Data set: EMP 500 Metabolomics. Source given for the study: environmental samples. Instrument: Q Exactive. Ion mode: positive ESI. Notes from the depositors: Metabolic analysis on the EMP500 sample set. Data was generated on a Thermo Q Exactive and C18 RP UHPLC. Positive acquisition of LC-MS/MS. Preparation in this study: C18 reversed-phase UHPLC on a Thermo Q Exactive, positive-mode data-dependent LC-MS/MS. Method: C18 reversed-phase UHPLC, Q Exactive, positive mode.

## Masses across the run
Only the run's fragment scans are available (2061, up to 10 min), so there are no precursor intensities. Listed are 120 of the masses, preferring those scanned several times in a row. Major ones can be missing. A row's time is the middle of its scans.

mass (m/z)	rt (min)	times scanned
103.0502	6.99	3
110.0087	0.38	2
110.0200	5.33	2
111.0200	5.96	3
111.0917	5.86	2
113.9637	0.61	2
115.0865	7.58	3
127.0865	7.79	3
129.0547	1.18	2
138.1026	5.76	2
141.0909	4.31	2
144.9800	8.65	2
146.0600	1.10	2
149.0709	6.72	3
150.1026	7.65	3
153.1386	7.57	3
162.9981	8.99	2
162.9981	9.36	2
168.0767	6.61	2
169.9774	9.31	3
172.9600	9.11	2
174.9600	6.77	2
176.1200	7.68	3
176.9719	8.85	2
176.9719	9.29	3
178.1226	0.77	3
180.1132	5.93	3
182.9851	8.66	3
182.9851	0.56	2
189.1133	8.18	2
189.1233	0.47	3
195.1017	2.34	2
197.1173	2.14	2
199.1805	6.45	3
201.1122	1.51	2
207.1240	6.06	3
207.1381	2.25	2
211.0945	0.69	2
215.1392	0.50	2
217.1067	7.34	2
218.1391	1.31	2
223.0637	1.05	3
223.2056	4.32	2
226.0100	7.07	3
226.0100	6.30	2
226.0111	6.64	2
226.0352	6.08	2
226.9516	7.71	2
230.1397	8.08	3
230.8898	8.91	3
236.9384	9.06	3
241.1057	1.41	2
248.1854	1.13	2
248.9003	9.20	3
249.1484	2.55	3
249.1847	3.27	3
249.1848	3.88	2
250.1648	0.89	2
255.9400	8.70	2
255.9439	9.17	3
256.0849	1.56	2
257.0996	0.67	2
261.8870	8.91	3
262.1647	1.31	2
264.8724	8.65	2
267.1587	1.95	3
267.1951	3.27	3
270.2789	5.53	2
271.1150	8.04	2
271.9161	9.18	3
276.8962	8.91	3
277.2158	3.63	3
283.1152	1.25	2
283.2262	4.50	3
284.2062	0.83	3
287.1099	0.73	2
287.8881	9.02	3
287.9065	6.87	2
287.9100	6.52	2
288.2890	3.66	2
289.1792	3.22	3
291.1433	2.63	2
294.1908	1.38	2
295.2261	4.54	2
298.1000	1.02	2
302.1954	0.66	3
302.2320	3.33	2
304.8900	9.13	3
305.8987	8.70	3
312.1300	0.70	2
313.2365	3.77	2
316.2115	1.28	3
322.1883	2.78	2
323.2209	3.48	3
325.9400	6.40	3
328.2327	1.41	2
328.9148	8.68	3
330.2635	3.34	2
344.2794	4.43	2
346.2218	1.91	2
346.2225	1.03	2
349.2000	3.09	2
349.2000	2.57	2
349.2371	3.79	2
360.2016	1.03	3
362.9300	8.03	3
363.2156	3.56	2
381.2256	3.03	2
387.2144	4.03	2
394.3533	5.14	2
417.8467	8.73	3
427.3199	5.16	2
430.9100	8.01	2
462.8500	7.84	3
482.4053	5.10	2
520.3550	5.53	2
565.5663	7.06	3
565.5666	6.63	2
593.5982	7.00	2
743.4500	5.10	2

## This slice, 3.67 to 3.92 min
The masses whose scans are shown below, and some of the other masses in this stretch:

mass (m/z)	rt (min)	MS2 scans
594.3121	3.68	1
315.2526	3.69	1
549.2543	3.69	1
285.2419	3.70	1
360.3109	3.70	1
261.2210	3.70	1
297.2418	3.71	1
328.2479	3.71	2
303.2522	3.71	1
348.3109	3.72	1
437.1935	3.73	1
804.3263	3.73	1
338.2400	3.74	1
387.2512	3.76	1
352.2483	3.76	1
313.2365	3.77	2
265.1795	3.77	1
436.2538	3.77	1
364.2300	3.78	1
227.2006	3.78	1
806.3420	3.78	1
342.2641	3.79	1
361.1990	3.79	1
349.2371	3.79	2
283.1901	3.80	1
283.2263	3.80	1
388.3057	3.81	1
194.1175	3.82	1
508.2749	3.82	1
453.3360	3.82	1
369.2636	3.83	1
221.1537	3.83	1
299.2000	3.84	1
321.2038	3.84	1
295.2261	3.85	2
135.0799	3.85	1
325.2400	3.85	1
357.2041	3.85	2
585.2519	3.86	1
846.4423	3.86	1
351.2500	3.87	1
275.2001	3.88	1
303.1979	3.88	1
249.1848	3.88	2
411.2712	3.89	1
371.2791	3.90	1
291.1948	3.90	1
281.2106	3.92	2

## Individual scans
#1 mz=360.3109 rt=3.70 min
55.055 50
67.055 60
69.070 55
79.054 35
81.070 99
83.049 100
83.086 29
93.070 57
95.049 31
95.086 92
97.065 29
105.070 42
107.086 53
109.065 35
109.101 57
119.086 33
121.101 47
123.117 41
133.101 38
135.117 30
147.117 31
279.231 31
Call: C20H42NO4+; most likely C20H38O4 as [M+NH4]+. No structure assigned. Confidence 0.84. Class: Fatty Acyls.
Fragment ions: 279.231 C18H31O2+ | 147.117 C11H15+ | 135.117 C10H15+ | 133.101 C10H13+ | 123.117 C9H15+ | 119.086 C9H11+ | 109.101 C8H13+ | 109.065 C7H9O+ | 107.086 C8H11+ | 105.070 C8H9+ | 97.065 C6H9O+ | 95.086 C7H11+ | 95.049 C6H7O+ | 93.070 C7H9+ | 83.086 C6H11+ | 83.049 C5H7O+ | 81.070 C6H9+ | 79.054 C6H7+ | 69.070 C5H9+ | 67.055 C5H7+ | 55.055 C4H7+

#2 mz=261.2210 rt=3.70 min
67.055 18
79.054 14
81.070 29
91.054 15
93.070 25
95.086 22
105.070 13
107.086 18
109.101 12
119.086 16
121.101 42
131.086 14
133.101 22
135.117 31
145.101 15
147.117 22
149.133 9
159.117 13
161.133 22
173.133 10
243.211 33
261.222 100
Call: Composition C18H29O+; not identified further. Confidence 1.00.
Fragment ions: 261.222 precursor | 243.211 C18H27+ (loss of H2O) | 173.133 C13H17+ (loss of C5H12O) | 161.133 C12H17+ | 159.117 C12H15+ | 149.133 C11H17+ | 147.117 C11H15+ | 145.101 C11H13+ | 135.117 C10H15+ | 133.101 C10H13+ | 131.086 C10H11+ | 119.086 C9H11+ | 109.101 C8H13+ | 107.086 C8H11+ | 105.070 C8H9+ | 95.086 C7H11+ | 93.070 C7H9+ | 91.054 C7H7+ | 81.070 C6H9+ | 79.054 C6H7+ | 67.055 C5H7+

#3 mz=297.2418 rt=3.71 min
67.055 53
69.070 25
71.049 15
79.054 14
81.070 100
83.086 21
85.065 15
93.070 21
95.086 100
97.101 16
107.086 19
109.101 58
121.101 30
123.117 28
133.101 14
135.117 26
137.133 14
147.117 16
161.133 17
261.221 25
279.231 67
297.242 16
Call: Composition C18H33O3+; not identified further. Confidence 1.00.
Fragment ions: 297.242 precursor | 279.231 C18H31O2+ (loss of H2O) | 261.221 C18H29O+ (loss of 2 H2O) | 161.133 C12H17+ | 147.117 C11H15+ | 137.133 C10H17+ | 135.117 C10H15+ | 133.101 C10H13+ | 123.117 C9H15+ | 109.101 C8H13+ | 107.086 C8H11+ | 97.101 C7H13+ | 95.086 C7H11+ | 93.070 C7H9+ | 85.065 C5H9O+ | 83.086 C6H11+ | 81.070 C6H9+ | 79.054 C6H7+ | 71.049 C4H7O+ | 69.070 C5H9+ | 67.055 C5H7+

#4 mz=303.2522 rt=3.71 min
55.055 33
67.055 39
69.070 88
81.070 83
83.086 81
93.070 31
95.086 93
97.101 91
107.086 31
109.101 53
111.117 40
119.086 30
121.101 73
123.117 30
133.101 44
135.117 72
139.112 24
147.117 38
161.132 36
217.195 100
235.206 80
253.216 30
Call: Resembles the [M+H]+ spectrum of Nephrosteranic acid (CCCCCCCCCCCC1OC(=O)C(C)C1C(=O)O, m/z 299.2217); the precursor differs by +H4. That gives C17H34O4 ([M+H]+). Likely change: four more hydrogens. The link is tentative.
Fragment ions: 235.206 C16H27O+ | 217.195 C16H25+ | 161.132 C12H17+ | 147.117 C11H15+ | 135.117 C10H15+ | 133.101 C10H13+ | 123.117 C9H15+ | 119.086 C9H11+ | 111.117 C8H15+ | 109.101 C8H13+ | 107.086 C8H11+ | 97.101 C7H13+ | 95.086 C7H11+ | 93.070 C7H9+ | 83.086 C6H11+ | 81.070 C6H9+ | 69.070 C5H9+ | 67.055 C5H7+ | 55.055 C4H7+

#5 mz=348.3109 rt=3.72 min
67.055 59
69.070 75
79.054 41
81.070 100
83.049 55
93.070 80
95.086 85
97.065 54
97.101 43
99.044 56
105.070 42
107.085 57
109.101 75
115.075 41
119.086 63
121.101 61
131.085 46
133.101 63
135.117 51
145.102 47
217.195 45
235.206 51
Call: Composition C19H42NO4+; not identified further. This scan alone may not settle the call. Confidence 0.91.
Fragment ions: 235.206 C16H27O+ | 217.195 C16H25+ | 145.102 C11H13+ | 135.117 C10H15+ | 133.101 C10H13+ | 131.085 C10H11+ | 119.086 C9H11+ | 115.075 C6H11O2+ | 109.101 C8H13+ | 107.085 C8H11+ | 105.070 C8H9+ | 99.044 C5H7O2+ | 97.101 C7H13+ | 97.065 C6H9O+ | 95.086 C7H11+ | 93.070 C7H9+ | 83.049 C5H7O+ | 81.070 C6H9+ | 79.054 C6H7+ | 69.070 C5H9+ | 67.055 C5H7+

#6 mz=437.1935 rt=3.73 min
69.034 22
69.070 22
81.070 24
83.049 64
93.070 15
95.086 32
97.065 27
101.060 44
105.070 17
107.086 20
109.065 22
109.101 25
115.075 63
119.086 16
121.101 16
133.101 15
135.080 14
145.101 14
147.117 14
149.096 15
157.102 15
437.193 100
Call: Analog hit: a known compound | CC(=O)OC1C(O)C(C)(O)C(C=CC(=O)O)C2(C)CCCC(C)(C)C12 | [M+K]+ | delta +44.0262 | +C2H4O. Ion C21H34KO7+, neutral C21H34O7. The link is tentative.
Fragment ions: 437.193 precursor | 157.102 C12H13+ | 149.096 C10H13O+ | 147.117 C11H15+ | 145.101 C11H13+ | 135.080 C9H11O+ | 133.101 C10H13+ | 119.086 C9H11+ | 115.075 C6H11O2+ | 109.101 C8H13+ | 109.065 C7H9O+ | 107.086 C8H11+ | 105.070 C8H9+ | 101.060 C5H9O2+ | 97.065 C6H9O+ | 95.086 C7H11+ | 93.070 C7H9+ | 83.049 C5H7O+ | 81.070 C6H9+ | 69.070 C5H9+ | 69.034 C4H5O+

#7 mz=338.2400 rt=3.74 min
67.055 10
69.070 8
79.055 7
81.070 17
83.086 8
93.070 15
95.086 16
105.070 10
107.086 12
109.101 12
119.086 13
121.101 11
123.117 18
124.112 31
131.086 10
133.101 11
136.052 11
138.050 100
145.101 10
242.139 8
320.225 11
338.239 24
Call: Ion formula probably C20H33O4+. What was isolated is the M+1 isotope of that ion. Confidence 0.54.

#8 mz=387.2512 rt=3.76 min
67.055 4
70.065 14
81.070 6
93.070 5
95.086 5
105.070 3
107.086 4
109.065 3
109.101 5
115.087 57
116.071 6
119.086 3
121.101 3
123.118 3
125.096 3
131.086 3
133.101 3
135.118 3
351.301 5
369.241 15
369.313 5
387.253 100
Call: Appears at about the same time as scan 1, and together they fit one molecule, C20H38O4, as [M+NH4]+ there and [M+2Na-H]+ here. From this scan alone: Losses from the precursor: H2O to 369.241. Fragments with one fitting formula: 135.118 C10H15+, 133.101 C10H13+, 116.071 C5H10NO2+, 115.087 C5H11N2O+, 109.101 C8H13+, 109.065 C7H9O+, 107.086 C8H11+, 95.086 C7H11+, 93.070 C7H9+, 81.070 C6H9+, 70.065 C4H8N+, 67.055 C5H7+. Often a marker: 70.065 (proline immonium); isomers are possible. Formula candidates: C20H31N6O2+, score 0.10.

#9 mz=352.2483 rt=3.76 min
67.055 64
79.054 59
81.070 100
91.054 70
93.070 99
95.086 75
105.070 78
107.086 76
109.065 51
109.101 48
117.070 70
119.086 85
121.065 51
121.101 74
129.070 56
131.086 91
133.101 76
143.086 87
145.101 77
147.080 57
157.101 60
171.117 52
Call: C20H34NO4+; most likely C20H30O4 as [M+NH4]+. No structure assigned. Confidence 0.95.
Fragment ions: 171.117 C13H15+ | 157.101 C12H13+ | 147.080 C10H11O+ | 145.101 C11H13+ | 143.086 C11H11+ | 133.101 C10H13+ | 131.086 C10H11+ | 129.070 C10H9+ | 121.065 C8H9O+ | 119.086 C9H11+ | 117.070 C9H9+ | 109.101 C8H13+ | 109.065 C7H9O+ | 107.086 C8H11+ | 105.070 C8H9+ | 95.086 C7H11+ | 93.070 C7H9+ | 91.054 C7H7+ | 81.070 C6H9+ | 79.054 C6H7+ | 67.055 C5H7+

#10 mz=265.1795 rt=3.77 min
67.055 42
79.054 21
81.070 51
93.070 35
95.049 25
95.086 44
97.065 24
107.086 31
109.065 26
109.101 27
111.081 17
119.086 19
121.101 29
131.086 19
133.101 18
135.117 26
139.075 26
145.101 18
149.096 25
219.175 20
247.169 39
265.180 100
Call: Composition C16H25O3+; not identified further. Confidence 1.00.
Fragment ions: 265.180 precursor | 247.169 C16H23O2+ (loss of H2O) | 219.175 C15H23O+ (loss of CH2O2) | 149.096 C10H13O+ | 145.101 C11H13+ | 139.075 C8H11O2+ | 135.117 C10H15+ | 133.101 C10H13+ | 131.086 C10H11+ | 119.086 C9H11+ | 111.081 C7H11O+ | 109.101 C8H13+ | 109.065 C7H9O+ | 107.086 C8H11+ | 97.065 C6H9O+ | 95.086 C7H11+ | 95.049 C6H7O+ | 93.070 C7H9+ | 81.070 C6H9+ | 79.054 C6H7+ | 67.055 C5H7+

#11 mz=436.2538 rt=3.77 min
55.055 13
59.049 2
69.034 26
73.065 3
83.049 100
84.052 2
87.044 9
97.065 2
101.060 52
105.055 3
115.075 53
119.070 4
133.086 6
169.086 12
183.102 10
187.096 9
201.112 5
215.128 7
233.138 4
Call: C20H38NO9+; most likely C20H34O9 as [M+NH4]+. No structure assigned. Confidence 0.99.
Fragment ions: 233.138 C11H21O5+ | 215.128 C11H19O4+ | 201.112 C10H17O4+ | 187.096 C9H15O4+ | 183.102 C10H15O3+ | 169.086 C9H13O3+ | 133.086 C6H13O3+ | 119.070 C5H11O3+ | 115.075 C6H11O2+ | 101.060 C5H9O2+ | 87.044 C4H7O2+ | 83.049 C5H7O+ | 69.034 C4H5O+ | 55.055 C4H7+

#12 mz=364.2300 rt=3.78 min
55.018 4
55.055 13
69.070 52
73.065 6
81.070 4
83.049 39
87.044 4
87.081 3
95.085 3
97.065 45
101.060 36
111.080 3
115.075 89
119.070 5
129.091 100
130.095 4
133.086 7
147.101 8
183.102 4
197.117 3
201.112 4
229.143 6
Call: Fragments with one fitting formula: 69.070 C5H9+, 55.055 C4H7+. Formula candidates: C21H34NO2S+, score 0.15.

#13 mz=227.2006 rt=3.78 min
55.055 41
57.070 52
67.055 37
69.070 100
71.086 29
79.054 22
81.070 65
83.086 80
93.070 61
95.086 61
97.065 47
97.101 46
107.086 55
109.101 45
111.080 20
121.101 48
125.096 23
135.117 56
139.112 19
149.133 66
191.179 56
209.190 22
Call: Composition C14H27O2+; not identified further. Confidence 1.00.
Fragment ions: 209.190 C14H25O+ (loss of H2O) | 191.179 C14H23+ (loss of 2 H2O) | 149.133 C11H17+ | 139.112 C9H15O+ (loss of C5H12O) | 125.096 C8H13O+ | 111.080 C7H11O+ | 109.101 C8H13+ | 107.086 C8H11+ | 97.101 C7H13+ | 97.065 C6H9O+ | 95.086 C7H11+ | 93.070 C7H9+ | 83.086 C6H11+ | 81.070 C6H9+ | 79.054 C6H7+ | 71.086 C5H11+ | 69.070 C5H9+ | 67.055 C5H7+ | 57.070 C4H9+ | 55.055 C4H7+

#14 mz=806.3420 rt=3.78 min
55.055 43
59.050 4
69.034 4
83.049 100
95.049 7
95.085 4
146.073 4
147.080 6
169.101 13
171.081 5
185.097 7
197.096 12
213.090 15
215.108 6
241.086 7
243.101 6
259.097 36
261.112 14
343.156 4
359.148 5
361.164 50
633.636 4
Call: Fragments with one fitting formula: 169.101 C13H13+, 55.055 C4H7+.

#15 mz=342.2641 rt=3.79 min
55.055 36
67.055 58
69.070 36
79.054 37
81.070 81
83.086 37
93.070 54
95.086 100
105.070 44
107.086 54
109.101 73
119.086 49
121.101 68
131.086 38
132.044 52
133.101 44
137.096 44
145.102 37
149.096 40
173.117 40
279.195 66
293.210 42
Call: Composition C19H36NO4+; not identified further. Confidence 0.98.
Fragment ions: 293.210 C18H29O3+ | 279.195 C17H27O3+ | 173.117 C9H17O3+ | 149.096 C10H13O+ | 145.102 C11H13+ | 137.096 C9H13O+ | 133.101 C10H13+ | 131.086 C10H11+ | 119.086 C9H11+ | 109.101 C8H13+ | 107.086 C8H11+ | 105.070 C8H9+ | 95.086 C7H11+ | 93.070 C7H9+ | 83.086 C6H11+ | 81.070 C6H9+ | 79.054 C6H7+ | 69.070 C5H9+ | 67.055 C5H7+ | 55.055 C4H7+

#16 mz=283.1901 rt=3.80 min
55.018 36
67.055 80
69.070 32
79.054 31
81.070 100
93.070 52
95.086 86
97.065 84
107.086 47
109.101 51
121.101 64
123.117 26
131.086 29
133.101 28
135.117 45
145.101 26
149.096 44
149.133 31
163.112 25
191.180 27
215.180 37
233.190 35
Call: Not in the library, but it fragments like FA 20:3;O2 offset by -56.0626 = -C4H8. Ion C16H27O4+, neutral C16H26O4. The link is tentative.
Fragment ions: 149.133 C11H17+ | 149.096 C10H13O+ | 145.101 C11H13+ | 135.117 C10H15+ | 133.101 C10H13+ | 131.086 C10H11+ | 123.117 C9H15+ | 109.101 C8H13+ | 107.086 C8H11+ | 97.065 C6H9O+ | 95.086 C7H11+ | 93.070 C7H9+ | 81.070 C6H9+ | 79.054 C6H7+ | 69.070 C5H9+ | 67.055 C5H7+ | 55.018 C3H3O+

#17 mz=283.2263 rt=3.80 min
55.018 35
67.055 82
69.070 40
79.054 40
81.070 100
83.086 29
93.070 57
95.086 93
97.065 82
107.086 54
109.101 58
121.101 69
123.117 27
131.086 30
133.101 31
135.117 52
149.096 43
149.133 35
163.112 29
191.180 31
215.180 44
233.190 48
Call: Level 3: related to the [M+H]+ ion of Chaulmoogric Acid, O=C(O)CCCCCCCCCCCCC1C=CCC1, with +O -CH2 (+1.9793 Da). Formula C17H30O3, [M+H]+. The link is tentative.
Fragment ions: 149.133 C11H17+ | 149.096 C10H13O+ | 135.117 C10H15+ | 133.101 C10H13+ | 131.086 C10H11+ | 123.117 C9H15+ | 109.101 C8H13+ | 107.086 C8H11+ | 97.065 C6H9O+ | 95.086 C7H11+ | 93.070 C7H9+ | 83.086 C6H11+ | 81.070 C6H9+ | 79.054 C6H7+ | 69.070 C5H9+ | 67.055 C5H7+ | 55.018 C3H3O+

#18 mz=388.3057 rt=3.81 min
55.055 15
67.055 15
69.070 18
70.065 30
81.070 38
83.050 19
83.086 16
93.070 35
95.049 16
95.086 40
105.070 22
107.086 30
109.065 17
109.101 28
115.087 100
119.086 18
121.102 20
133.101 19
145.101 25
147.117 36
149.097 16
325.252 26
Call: Ion formula probably C21H42NO5+. Confidence 0.77.
Fragment ions: 149.097 C10H13O+ | 147.117 C11H15+ | 145.101 C11H13+ | 133.101 C10H13+ | 119.086 C9H11+ | 109.101 C8H13+ | 109.065 C7H9O+ | 107.086 C8H11+ | 105.070 C8H9+ | 95.086 C7H11+ | 95.049 C6H7O+ | 93.070 C7H9+ | 83.086 C6H11+ | 83.050 C5H7O+ | 81.070 C6H9+ | 69.070 C5H9+ | 67.055 C5H7+ | 55.055 C4H7+

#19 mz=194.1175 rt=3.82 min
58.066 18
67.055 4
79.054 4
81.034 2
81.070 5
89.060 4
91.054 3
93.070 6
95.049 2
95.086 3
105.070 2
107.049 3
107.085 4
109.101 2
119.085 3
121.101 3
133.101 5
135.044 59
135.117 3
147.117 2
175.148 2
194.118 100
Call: Composition C11H16NO2+; not identified further. Confidence 1.00.
Fragment ions: 194.118 precursor | 135.117 C10H15+ (loss of CHNO2) | 135.044 C8H7O2+ (loss of C3H9N) | 133.101 C10H13+ (loss of CH3NO2) | 119.085 C9H11+ (loss of C2H5NO2) | 107.085 C8H11+ (loss of C3H5NO2) | 107.049 C7H7O+ (loss of C4H9NO) | 95.086 C7H11+ (loss of C4H5NO2) | 93.070 C7H9+ | 91.054 C7H7+ | 81.070 C6H9+ | 79.054 C6H7+ | 67.055 C5H7+ | 58.066 C3H8N+

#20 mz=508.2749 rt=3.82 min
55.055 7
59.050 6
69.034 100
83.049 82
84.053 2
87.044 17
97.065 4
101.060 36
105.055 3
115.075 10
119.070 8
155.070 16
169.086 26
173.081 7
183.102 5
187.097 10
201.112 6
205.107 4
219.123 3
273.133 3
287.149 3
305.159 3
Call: C23H42NO11+; most likely C23H38O11 as [M+NH4]+. No structure assigned. Confidence 0.98. Class: Carboxylic acids and derivatives.
Fragment ions: 205.107 C9H17O5+ | 201.112 C10H17O4+ | 187.097 C9H15O4+ | 183.102 C10H15O3+ | 173.081 C8H13O4+ | 169.086 C9H13O3+ | 155.070 C8H11O3+ | 119.070 C5H11O3+ | 115.075 C6H11O2+ | 101.060 C5H9O2+ | 87.044 C4H7O2+ | 83.049 C5H7O+ | 69.034 C4H5O+ | 59.050 C3H7O+ | 55.055 C4H7+

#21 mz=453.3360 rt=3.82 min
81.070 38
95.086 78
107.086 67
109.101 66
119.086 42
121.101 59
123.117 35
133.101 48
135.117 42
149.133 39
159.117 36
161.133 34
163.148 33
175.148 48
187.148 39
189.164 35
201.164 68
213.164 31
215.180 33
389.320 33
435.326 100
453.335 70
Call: Composition C30H45O3+; not identified further. Confidence 1.00.
Fragment ions: 453.335 precursor | 435.326 C30H43O2+ (loss of H2O) | 389.320 C29H41+ (loss of CH2O2 + H2O) | 215.180 C16H23+ | 213.164 C16H21+ | 201.164 C15H21+ | 189.164 C14H21+ | 187.148 C14H19+ | 175.148 C13H19+ | 163.148 C12H19+ | 161.133 C12H17+ | 159.117 C12H15+ | 149.133 C11H17+ | 135.117 C10H15+ | 133.101 C10H13+ | 123.117 C9H15+ | 119.086 C9H11+ | 109.101 C8H13+ | 107.086 C8H11+ | 95.086 C7H11+ | 81.070 C6H9+

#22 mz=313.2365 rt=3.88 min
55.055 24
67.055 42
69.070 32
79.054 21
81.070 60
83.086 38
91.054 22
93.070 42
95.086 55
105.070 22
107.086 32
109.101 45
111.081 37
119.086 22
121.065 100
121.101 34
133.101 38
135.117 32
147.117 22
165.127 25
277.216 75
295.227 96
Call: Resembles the [M+H-H2O]+ spectrum of FA 18:2;O3 (m/z 311.2217); the precursor differs by +H2. Ion formula C18H33O4+. The scaffold is a hypothesis.
Fragment ions: 295.227 C18H31O3+ (loss of H2O) | 277.216 C18H29O2+ (loss of 2 H2O) | 165.127 C11H17O+ | 147.117 C11H15+ | 135.117 C10H15+ | 133.101 C10H13+ | 119.086 C9H11+ | 111.081 C7H11O+ | 109.101 C8H13+ | 107.086 C8H11+ | 105.070 C8H9+ | 95.086 C7H11+ | 93.070 C7H9+ | 91.054 C7H7+ | 83.086 C6H11+ | 81.070 C6H9+ | 79.054 C6H7+ | 69.070 C5H9+ | 67.055 C5H7+ | 55.055 C4H7+

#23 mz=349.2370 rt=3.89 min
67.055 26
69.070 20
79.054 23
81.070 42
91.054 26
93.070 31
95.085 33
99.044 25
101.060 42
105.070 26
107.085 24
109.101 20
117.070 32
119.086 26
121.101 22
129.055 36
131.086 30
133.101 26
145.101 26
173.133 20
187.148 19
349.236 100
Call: A weak lead: FA 20:4;O3 methyl ester, C21H34O5, [M+H-H2O]+. Confidence 0.55.
Fragment ions: 349.236 precursor | 187.148 C14H19+ | 173.133 C13H17+ | 145.101 C11H13+ | 133.101 C10H13+ | 131.086 C10H11+ | 129.055 C6H9O3+ | 119.086 C9H11+ | 117.070 C9H9+ | 109.101 C8H13+ | 107.085 C8H11+ | 105.070 C8H9+ | 101.060 C5H9O2+ | 99.044 C5H7O2+ | 95.085 C7H11+ | 93.070 C7H9+ | 91.054 C7H7+ | 81.070 C6H9+ | 79.054 C6H7+ | 69.070 C5H9+ | 67.055 C5H7+

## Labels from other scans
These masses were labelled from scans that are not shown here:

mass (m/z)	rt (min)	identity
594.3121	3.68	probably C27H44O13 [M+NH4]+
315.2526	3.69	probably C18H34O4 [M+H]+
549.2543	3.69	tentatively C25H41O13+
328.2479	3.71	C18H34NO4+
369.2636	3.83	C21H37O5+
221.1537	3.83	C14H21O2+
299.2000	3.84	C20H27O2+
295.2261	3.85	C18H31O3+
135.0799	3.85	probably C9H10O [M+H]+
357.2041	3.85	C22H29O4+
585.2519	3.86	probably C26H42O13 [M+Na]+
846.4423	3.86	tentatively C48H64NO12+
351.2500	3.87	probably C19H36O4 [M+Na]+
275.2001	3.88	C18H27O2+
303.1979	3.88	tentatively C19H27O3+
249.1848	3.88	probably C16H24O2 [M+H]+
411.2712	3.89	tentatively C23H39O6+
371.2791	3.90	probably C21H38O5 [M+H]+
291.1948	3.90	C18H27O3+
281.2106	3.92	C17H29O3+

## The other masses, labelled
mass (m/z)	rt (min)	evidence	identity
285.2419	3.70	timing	probably [M+H-H2O]+ of the molecule that gives 303.2522 (C17H34O4)
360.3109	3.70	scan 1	probably C20H38O4 [M+NH4]+
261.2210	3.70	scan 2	C18H29O+
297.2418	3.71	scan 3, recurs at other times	C18H33O3+ (perhaps background, or a peak's tail)
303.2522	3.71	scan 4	probably C17H34O4 [M+H]+
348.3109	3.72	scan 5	probably C19H42NO4+
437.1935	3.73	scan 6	probably C21H34O7 [M+K]+
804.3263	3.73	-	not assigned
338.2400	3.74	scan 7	perhaps an isotope peak of C20H33O4+
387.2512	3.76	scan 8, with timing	probably [M+2Na-H]+ of the molecule that gives 360.3109 (C20H38O4)
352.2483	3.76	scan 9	probably C20H30O4 [M+NH4]+
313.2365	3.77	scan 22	C18H33O4+
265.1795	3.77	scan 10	C16H25O3+
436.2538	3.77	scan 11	probably C20H34O9 [M+NH4]+
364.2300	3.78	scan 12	not assigned
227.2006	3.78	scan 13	C14H27O2+
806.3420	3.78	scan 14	not assigned
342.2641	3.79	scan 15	C19H36NO4+
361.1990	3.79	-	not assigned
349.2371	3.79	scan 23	tentatively FA 20:4;O3 methyl ester, C21H34O5 [M+H-H2O]+
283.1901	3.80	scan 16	C16H27O4+
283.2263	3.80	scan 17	probably C17H30O3 [M+H]+
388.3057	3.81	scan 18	tentatively C21H42NO5+
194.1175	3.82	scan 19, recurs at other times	C11H16NO2+ (perhaps background, or a peak's tail)
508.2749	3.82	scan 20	probably C23H38O11 [M+NH4]+
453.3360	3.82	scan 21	C30H45O3+
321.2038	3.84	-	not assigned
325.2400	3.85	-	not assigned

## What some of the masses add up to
- At 3.70 min, 2 masses probably come from one molecule, C20H38O4: 360.3109 [M+NH4]+ and 387.2512 [M+2Na-H]+.
- At 3.71 min, 2 masses probably come from one molecule, C17H34O4: 303.2522 [M+H]+ and 285.2419 [M+H-H2O]+.